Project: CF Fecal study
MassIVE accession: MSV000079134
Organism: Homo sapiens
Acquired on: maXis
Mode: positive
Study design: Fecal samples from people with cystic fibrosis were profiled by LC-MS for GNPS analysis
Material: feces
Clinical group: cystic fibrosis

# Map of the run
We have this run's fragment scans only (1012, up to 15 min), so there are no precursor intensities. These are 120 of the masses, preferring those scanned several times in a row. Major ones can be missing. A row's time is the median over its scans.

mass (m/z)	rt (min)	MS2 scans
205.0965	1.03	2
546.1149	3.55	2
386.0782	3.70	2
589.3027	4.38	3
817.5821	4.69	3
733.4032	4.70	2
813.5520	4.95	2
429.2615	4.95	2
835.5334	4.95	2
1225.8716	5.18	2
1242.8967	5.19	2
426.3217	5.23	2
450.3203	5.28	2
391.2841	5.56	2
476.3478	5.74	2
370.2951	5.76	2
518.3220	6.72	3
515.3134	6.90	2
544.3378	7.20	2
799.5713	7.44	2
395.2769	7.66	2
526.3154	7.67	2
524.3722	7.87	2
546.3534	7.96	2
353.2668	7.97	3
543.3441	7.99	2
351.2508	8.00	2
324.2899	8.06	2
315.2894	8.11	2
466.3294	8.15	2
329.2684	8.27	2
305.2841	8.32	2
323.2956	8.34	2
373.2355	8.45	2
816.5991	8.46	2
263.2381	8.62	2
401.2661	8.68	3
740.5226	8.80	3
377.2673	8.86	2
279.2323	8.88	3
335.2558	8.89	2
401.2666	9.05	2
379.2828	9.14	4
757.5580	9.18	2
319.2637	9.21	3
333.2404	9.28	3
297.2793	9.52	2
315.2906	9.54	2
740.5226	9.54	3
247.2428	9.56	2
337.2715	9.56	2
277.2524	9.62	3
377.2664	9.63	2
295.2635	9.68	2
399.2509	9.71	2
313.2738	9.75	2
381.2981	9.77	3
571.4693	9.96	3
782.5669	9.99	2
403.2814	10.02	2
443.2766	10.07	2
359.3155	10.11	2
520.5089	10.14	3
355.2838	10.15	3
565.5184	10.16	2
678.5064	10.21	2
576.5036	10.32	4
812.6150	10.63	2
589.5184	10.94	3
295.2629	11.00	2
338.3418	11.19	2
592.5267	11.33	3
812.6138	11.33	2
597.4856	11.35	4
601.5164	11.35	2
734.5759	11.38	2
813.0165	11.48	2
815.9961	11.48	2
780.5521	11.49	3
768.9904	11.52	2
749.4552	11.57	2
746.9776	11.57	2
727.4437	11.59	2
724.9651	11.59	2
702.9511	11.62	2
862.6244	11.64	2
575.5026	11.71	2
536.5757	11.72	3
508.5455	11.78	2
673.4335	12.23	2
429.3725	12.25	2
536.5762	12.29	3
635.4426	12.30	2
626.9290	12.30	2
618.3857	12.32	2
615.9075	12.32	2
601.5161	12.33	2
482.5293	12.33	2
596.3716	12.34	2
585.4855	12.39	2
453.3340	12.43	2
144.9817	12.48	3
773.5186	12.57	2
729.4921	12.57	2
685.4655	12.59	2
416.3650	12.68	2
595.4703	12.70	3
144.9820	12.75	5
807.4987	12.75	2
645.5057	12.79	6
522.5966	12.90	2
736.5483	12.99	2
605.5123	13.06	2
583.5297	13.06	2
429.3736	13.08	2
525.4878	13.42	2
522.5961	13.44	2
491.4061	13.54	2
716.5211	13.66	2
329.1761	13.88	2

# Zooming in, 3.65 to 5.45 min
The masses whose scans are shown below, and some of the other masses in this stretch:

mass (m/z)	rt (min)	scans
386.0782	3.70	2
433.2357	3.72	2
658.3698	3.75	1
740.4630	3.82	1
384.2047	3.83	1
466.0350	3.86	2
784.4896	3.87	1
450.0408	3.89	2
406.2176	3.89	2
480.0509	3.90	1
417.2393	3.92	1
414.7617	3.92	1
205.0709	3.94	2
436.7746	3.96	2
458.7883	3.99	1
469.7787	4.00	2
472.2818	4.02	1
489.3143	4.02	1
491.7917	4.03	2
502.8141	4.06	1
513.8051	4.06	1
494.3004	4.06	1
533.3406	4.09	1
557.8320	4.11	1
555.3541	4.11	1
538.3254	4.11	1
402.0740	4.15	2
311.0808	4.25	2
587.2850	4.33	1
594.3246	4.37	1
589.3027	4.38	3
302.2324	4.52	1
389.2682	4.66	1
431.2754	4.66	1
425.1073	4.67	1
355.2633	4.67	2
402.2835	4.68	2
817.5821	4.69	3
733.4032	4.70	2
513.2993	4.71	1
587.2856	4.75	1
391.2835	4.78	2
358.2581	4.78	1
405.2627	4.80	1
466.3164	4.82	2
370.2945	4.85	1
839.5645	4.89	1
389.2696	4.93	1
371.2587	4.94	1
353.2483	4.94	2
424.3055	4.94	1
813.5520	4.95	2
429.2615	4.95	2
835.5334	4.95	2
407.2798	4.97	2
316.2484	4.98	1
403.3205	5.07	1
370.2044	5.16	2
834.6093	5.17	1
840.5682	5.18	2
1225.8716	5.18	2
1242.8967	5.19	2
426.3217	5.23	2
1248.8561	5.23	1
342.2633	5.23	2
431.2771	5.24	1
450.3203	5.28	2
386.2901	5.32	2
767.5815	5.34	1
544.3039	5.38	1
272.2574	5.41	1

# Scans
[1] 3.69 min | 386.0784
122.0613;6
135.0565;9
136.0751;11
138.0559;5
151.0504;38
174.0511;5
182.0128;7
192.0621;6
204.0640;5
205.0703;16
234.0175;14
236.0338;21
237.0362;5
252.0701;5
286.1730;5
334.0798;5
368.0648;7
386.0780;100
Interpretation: Likely formula C16H14F3N3O3S ([M+H]+, ion C16H15F3N3O3S+). Confidence 0.95.
Structure candidates for C16H14F3N3O3S [M+H]+, most likely first: 15% Cc1c(OCC(F)(F)F)ccnc1CS(=O)c1nc2ccc(O)cc2[nH]1; 8% Cc1c(OCC(F)(F)F)ccnc1CSc1nc2c(O)cc(O)cc2[nH]1 (in silico); 77% something else

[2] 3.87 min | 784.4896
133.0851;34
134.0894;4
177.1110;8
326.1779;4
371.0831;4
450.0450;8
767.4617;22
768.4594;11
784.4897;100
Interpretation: Ion formula C34H74NO18+; adduct and structure open. Confidence 0.95.

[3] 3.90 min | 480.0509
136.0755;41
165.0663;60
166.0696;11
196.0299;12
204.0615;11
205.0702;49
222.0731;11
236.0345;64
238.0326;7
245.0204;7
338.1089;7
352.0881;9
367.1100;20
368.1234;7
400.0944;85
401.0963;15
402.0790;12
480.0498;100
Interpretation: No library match. No formula scored well. Neutral losses: SO3 to 400.0944. Fragments with one fitting formula: 136.0755 C8H10NO+. Often a marker: 136.0755 (tyrosine immonium); isomers are possible.

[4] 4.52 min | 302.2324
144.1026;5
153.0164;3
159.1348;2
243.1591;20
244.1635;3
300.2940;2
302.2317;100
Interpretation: Ion formula C16H32NO4+; adduct and structure open. Confidence 0.97. Class: Fatty Acyls. This scan alone may not settle the call.

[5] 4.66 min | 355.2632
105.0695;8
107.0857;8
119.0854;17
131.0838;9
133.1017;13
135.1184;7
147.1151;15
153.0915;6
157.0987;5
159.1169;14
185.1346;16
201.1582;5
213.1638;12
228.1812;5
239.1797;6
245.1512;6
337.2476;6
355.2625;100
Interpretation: Ion formula C24H35O2+; adduct and structure open. Possibly formed in the source.

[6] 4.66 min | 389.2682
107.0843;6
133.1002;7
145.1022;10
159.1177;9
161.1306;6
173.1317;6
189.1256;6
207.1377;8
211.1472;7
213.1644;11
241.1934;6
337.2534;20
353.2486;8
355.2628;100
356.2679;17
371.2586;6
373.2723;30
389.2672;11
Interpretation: Ion formula C24H37O4+; adduct and structure open.

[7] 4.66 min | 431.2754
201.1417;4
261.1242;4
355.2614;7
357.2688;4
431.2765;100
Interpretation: Ion formula probably C24H40NaO5+. This scan alone may not settle the call.

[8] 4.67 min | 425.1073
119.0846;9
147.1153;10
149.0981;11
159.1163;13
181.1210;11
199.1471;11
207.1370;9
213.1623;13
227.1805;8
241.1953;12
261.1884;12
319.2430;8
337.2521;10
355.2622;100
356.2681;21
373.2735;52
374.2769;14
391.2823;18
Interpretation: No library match. No formula scored well. Fragments with one fitting formula: 159.1163 C12H15+, 119.0846 C9H11+.

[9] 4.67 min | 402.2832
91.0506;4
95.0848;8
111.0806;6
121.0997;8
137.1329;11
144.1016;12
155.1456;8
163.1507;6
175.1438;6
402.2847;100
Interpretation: Ion formula probably C21H40NO6+. This scan alone may not settle the call. Confidence 0.83.

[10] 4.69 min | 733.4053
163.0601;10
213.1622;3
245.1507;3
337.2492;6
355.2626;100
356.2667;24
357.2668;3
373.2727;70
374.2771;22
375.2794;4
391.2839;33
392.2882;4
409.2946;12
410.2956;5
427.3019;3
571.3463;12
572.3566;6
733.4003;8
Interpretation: Likely formula C36H60O15 ([M+H]+, ion C36H61O15+). Confidence 0.95. Class: Steroids and steroid derivatives.
Structure candidates for C36H60O15 [M+H]+, most likely first: 16% CC(CCC(=O)O)C1CCC2C3C(O)CC4CC(OC5OC(CO)C(OC6OC(CO)C(O)C(O)C6O)C(O)C5O)CCC4(C)C3CC(O)C12C (in silico); 7% CC(CCC(=O)O)C1CCC2C3C(OC4OC(CO)C(O)C(O)C4O)CC4CC(O)CCC4(C)C3CC(OC3OC(CO)C(O)C(O)C3O)C12C; 5% CC(CCC(=O)O)C1CCC2C3C(O)CC4CC(OC5OC(CO)C(O)C(OC6OC(CO)C(O)C(O)C6O)C5O)CCC4(C)C3CC(O)C12C (in silico); 72% something else

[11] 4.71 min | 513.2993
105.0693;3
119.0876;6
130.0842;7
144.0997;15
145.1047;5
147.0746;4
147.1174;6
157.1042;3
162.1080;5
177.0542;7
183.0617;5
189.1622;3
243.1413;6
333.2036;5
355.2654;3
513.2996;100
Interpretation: Ion formula probably C26H45N2O6S+. Confidence 0.56.

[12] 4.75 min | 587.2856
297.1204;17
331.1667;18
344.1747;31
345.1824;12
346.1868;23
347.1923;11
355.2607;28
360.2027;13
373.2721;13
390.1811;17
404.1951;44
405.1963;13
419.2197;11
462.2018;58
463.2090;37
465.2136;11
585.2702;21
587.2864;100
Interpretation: Likely formula C33H38N4O6 ([M+H]+, ion C33H39N4O6+). Confidence 0.87. Class: Tetrapyrroles and derivatives.
Structure candidates for C33H38N4O6 [M+H]+, most likely first: 12% C=CC1=C(C)C(=O)NC1=CC1=NC(=Cc2[nH]c(CC3NC(=O)C(CC)=C3C)c(C)c2CCC(=O)O)C(CCC(=O)O)=C1C (in silico); 88% something else

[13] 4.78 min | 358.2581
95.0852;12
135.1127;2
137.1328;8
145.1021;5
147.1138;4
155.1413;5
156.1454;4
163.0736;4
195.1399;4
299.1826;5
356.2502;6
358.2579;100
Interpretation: Ion formula probably C19H36NO5+. This scan alone may not settle the call.

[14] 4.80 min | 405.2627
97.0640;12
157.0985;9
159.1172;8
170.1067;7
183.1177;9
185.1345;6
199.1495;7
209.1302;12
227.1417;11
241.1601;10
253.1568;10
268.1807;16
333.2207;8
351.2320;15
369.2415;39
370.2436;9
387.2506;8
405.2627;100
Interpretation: Ion formula C24H37O5+; adduct and structure open. This scan alone may not settle the call.

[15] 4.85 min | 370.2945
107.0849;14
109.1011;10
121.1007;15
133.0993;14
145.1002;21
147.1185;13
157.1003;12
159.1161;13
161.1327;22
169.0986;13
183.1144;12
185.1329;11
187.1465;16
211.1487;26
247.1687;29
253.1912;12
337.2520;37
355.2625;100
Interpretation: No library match. No formula scored well. Fragments with one fitting formula: 161.1327 C12H17+, 159.1161 C12H15+, 145.1002 C11H13+, 121.1007 C9H13+, 107.0849 C8H11+.

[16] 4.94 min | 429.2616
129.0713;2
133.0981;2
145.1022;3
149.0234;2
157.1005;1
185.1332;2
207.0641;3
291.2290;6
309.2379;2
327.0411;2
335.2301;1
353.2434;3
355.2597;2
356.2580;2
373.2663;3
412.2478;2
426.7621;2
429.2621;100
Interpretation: Ion formula probably C24H38NaO5+. Confidence 0.85.

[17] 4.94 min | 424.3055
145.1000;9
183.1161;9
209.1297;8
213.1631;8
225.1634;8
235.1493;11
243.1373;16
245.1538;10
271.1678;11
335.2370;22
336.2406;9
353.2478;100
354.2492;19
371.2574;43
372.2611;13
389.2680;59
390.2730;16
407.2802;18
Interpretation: Tentatively 7-Ketodeoxycholic acid, CC(CCC(=O)O)C1CCC2C3C(=O)CC4CC(O)CCC4(C)C3CC(O)C12C (C24H38O5, [M+NH4]+). Confidence 0.65.
Structure candidates for C24H38O5 [M+NH4]+, most likely first: 65% 7-Ketodeoxycholic acid, CC(CCC(=O)O)C1CCC2C3C(=O)CC4CC(O)CCC4(C)C3CC(O)C12C; 35% something else

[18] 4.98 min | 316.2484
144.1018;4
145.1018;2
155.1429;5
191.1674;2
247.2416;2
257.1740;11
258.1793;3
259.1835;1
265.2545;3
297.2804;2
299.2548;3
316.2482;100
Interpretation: Ion formula C17H34NO4+; adduct and structure open. This scan alone may not settle the call. Confidence 0.98.

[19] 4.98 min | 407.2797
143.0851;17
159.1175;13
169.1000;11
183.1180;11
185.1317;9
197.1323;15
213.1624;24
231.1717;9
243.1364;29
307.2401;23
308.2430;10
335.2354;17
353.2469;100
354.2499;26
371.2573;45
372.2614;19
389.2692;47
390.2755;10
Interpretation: Elutes with scan 17, and together they fit one molecule, C24H38O5, as [M+NH4]+ there and [M+H]+ here. From this scan alone: C24H38O5, [M+H]+: 3-alpha-7-beta-12-keto or an isomer (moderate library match). CC(CCC(=O)O)C1CCC2C3C(O)CC4CC(O)CCC4(C)C3CC(=O)C12C

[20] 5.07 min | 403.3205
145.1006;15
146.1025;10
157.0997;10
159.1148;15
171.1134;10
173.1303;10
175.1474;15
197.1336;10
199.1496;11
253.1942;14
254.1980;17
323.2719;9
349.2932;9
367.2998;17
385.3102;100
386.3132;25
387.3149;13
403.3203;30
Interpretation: Ion formula C26H43O3+; adduct and structure open. This scan alone may not settle the call. Confidence 0.96.
Structure candidates for C26H46O5 [M+H-2H2O]+, most likely first: 14% CC(CCC(O)CCO)C1CCC2C3C(O)CC4CC(O)CCC4(C)C3CC(O)C12C; 86% something else

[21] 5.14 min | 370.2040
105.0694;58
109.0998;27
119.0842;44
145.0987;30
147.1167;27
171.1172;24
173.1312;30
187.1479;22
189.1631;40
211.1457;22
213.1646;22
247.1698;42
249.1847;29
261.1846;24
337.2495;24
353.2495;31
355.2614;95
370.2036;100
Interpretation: Ion formula C19H32NO4S+; adduct and structure open. This scan alone may not settle the call.

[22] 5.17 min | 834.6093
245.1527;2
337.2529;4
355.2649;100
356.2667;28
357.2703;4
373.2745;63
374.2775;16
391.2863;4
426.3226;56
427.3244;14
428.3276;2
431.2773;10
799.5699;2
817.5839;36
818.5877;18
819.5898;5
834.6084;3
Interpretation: Ion formula C48H84NO10+; adduct and structure open. Confidence 0.97.

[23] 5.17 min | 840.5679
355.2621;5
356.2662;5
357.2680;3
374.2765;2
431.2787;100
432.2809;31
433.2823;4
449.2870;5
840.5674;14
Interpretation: Ion formula probably C48H80NaO10+. The selected precursor is its M+1 isotope peak. Confidence 0.62.

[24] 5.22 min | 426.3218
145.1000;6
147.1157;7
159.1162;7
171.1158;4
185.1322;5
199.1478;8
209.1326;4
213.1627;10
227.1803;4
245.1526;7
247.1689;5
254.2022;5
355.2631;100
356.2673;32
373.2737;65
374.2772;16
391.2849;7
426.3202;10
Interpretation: C24H40O5, seen as [M+NH4]+. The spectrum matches cholic acid, C1(O)CCC2(C)C(C1)CC(O)C1C2CC(O)C2(C)C(C(C)CCC(=O)O)CCC12 (MSI level 2).

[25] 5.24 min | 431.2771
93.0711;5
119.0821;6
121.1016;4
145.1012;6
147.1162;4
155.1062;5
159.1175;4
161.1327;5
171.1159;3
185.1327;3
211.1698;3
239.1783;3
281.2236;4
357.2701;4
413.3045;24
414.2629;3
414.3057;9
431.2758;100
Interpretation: Comes out with scan 24, and together they fit one molecule, C24H40O5, as [M+NH4]+ there and [M+Na]+ here. That would make the ion C24H40NaO5+.

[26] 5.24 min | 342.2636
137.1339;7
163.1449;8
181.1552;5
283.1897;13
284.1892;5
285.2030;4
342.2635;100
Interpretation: Ion formula probably C19H36NO4+.

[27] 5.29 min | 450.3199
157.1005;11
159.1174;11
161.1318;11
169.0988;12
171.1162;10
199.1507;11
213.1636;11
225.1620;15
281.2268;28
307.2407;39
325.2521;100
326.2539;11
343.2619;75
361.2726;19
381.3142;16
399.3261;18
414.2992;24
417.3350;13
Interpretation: Ion formula probably C26H44NO5+. Confidence 0.52.

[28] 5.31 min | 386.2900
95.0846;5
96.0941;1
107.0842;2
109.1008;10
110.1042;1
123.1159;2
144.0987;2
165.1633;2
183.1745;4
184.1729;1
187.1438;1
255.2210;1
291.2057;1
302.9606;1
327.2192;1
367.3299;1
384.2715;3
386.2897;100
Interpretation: Ion formula C21H40NO5+; adduct and structure open. Confidence 1.00.

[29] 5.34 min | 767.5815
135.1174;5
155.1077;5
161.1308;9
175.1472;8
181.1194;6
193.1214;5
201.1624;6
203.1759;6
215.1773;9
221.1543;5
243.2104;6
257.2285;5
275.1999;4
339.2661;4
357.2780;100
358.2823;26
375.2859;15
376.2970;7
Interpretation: Likely formula C48H78O7 ([M+H]+, ion C48H79O7+). Confidence 0.87. Class: Steroids and steroid derivatives.
Structure candidates for C48H78O7 [M+H]+, most likely first: 12% CC(CCC(=O)OC1CCC2(C)C(C1)CC(O)C1C2CCC2(C)C(C(C)CCC(=O)O)CCC12)C1CCC2C3C(O)CC4CC(O)CCC4(C)C3CCC12C; 8% CC(CCC(=O)OC1CCC2(C)C(CCC3C2CC(O)C2(C)C(C(C)CCC(=O)O)CCC32)C1)C1CCC2C3CCC4CC(O)CCC4(C)C3CC(O)C12C; 3% CC(CCC(=O)O)C1CCC2C3C(O)CC4CC(OC(=O)CCC(C)C5CCC6C7CCC8CC(O)CCC8(C)C7CC(O)C56C)CCC4(C)C3CCC12C; 3% CC(CCC(=O)OC1CCC2(C)C(C1)CC(O)C1C2CCC2(C)C(C(C)CCC(=O)O)CCC12)C1CCC2C3CC(O)C4CC(O)CCC4(C)C3CCC12C; 3% CC(CCC(=O)OC1CC2CC(O)CCC2(C)C2CCC3(C)C(C(C)CCC(=O)O)CCC3C12)C1CCC2C3C(O)CC4CC(O)CCC4(C)C3CCC12C; 71% something else

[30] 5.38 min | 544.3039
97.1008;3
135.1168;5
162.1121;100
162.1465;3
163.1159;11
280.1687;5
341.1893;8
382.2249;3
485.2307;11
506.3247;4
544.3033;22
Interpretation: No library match. No formula scored well. Neutral losses: C3H9N to 485.2307. Fragments with one fitting formula: 135.1168 C10H15+.

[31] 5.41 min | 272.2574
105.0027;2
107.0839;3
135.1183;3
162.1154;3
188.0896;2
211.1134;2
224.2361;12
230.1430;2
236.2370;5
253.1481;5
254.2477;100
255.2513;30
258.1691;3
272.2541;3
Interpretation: Ion formula probably C16H34NO2+. This scan alone may not settle the call. Confidence 0.74.

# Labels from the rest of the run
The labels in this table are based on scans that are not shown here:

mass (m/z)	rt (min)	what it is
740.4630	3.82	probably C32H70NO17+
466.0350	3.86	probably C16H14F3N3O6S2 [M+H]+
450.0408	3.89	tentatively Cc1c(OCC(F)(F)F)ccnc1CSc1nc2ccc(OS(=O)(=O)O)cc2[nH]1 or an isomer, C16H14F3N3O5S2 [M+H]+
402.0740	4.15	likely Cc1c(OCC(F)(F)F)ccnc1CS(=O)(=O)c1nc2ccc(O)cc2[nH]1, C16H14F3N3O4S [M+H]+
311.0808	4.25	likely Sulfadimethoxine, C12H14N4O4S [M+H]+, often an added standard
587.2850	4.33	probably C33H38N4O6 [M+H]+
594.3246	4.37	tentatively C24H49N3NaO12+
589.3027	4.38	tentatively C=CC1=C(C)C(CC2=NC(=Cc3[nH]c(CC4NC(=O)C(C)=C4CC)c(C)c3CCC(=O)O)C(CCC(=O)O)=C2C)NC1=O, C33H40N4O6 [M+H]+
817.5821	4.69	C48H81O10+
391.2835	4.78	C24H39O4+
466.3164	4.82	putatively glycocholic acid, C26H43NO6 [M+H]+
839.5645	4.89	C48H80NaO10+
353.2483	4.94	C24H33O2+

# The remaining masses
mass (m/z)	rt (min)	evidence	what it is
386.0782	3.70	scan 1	probably C16H14F3N3O3S [M+H]+
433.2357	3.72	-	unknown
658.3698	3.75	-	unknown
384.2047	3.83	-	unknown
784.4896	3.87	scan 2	C34H74NO18+
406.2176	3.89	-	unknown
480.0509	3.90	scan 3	unknown
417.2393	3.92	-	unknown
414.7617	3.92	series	likely an ethoxylated polymer, in a series with steps of C2H4O
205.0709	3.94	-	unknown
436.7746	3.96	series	likely an ethoxylated polymer, in a series with steps of C2H4O
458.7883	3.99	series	likely an ethoxylated polymer, in a series with steps of C2H4O
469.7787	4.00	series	likely an ethoxylated polymer, in a series with steps of C2H4O
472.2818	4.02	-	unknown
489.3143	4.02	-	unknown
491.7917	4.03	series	likely an ethoxylated polymer, in a series with steps of C2H4O
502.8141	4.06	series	likely an ethoxylated polymer, in a series with steps of C2H4O
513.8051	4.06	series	likely an ethoxylated polymer, in a series with steps of C2H4O
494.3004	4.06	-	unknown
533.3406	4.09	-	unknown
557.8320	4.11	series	likely an ethoxylated polymer, in a series with steps of C2H4O
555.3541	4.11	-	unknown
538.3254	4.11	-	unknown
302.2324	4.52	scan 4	probably C16H32NO4+
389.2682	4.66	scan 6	probably C24H37O4+
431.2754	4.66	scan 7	tentatively C24H40NaO5+
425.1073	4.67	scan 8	unknown
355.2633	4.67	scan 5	probably C24H35O2+
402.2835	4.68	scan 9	tentatively C21H40NO6+
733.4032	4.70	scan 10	probably C36H60O15 [M+H]+
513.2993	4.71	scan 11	tentatively C26H45N2O6S+
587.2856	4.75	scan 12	probably C33H38N4O6 [M+H]+
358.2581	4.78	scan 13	tentatively C19H36NO5+
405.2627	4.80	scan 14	probably C24H37O5+
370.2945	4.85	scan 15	unknown
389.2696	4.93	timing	probably [M+H-H2O]+ of the molecule that gives 407.2798 (tentatively 3-alpha-7-beta-12-keto or an isomer)
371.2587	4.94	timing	probably [M+H-2H2O]+ of the molecule that gives 407.2798 (tentatively 3-alpha-7-beta-12-keto or an isomer)
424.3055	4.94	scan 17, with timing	tentatively 7-Ketodeoxycholic acid, C24H38O5 [M+NH4]+, though it may just be [M+NH4]+ of the molecule that gives 407.2798 (tentatively 3-alpha-7-beta-12-keto or an isomer)
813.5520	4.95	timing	probably [2M+H]+ of the molecule that gives 407.2798 (tentatively 3-alpha-7-beta-12-keto or an isomer)
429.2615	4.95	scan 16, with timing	probably [M+Na]+ of the molecule that gives 407.2798 (tentatively 3-alpha-7-beta-12-keto or an isomer)
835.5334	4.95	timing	probably [2M+Na]+ of the molecule that gives 407.2798 (tentatively 3-alpha-7-beta-12-keto or an isomer)
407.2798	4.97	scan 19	tentatively 3-alpha-7-beta-12-keto or an isomer, C24H38O5 [M+H]+
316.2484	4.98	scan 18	probably C17H34NO4+
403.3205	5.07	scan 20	probably C26H43O3+
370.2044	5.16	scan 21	probably C19H32NO4S+
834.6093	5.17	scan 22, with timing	probably [2M+NH4]+ of the molecule that gives 426.3217 (putatively cholic acid)
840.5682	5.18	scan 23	perhaps an isotope peak of C48H80NaO10+
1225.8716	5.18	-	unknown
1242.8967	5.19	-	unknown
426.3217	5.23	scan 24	putatively cholic acid, C24H40O5 [M+NH4]+
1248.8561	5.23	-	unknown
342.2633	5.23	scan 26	tentatively C19H36NO4+
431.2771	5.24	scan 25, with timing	probably [M+Na]+ of the molecule that gives 426.3217 (putatively cholic acid)
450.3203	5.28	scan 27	tentatively C26H44NO5+
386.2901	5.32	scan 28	C21H40NO5+
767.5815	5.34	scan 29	probably C48H78O7 [M+H]+
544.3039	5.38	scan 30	unknown
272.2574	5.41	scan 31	tentatively C16H34NO2+

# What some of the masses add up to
- At 4.97 min, 6 masses probably come from one molecule, tentatively 3-alpha-7-beta-12-keto or an isomer (C24H38O5): 407.2798 [M+H]+, 429.2615 [M+Na]+, 389.2696 [M+H-H2O]+, 371.2587 [M+H-2H2O]+, 813.5520 [2M+H]+ and 835.5334 [2M+Na]+.
- At 5.23 min, 3 masses probably come from one molecule, putatively cholic acid (C24H40O5): 426.3217 [M+NH4]+, 431.2771 [M+Na]+ and 834.6093 [2M+NH4]+.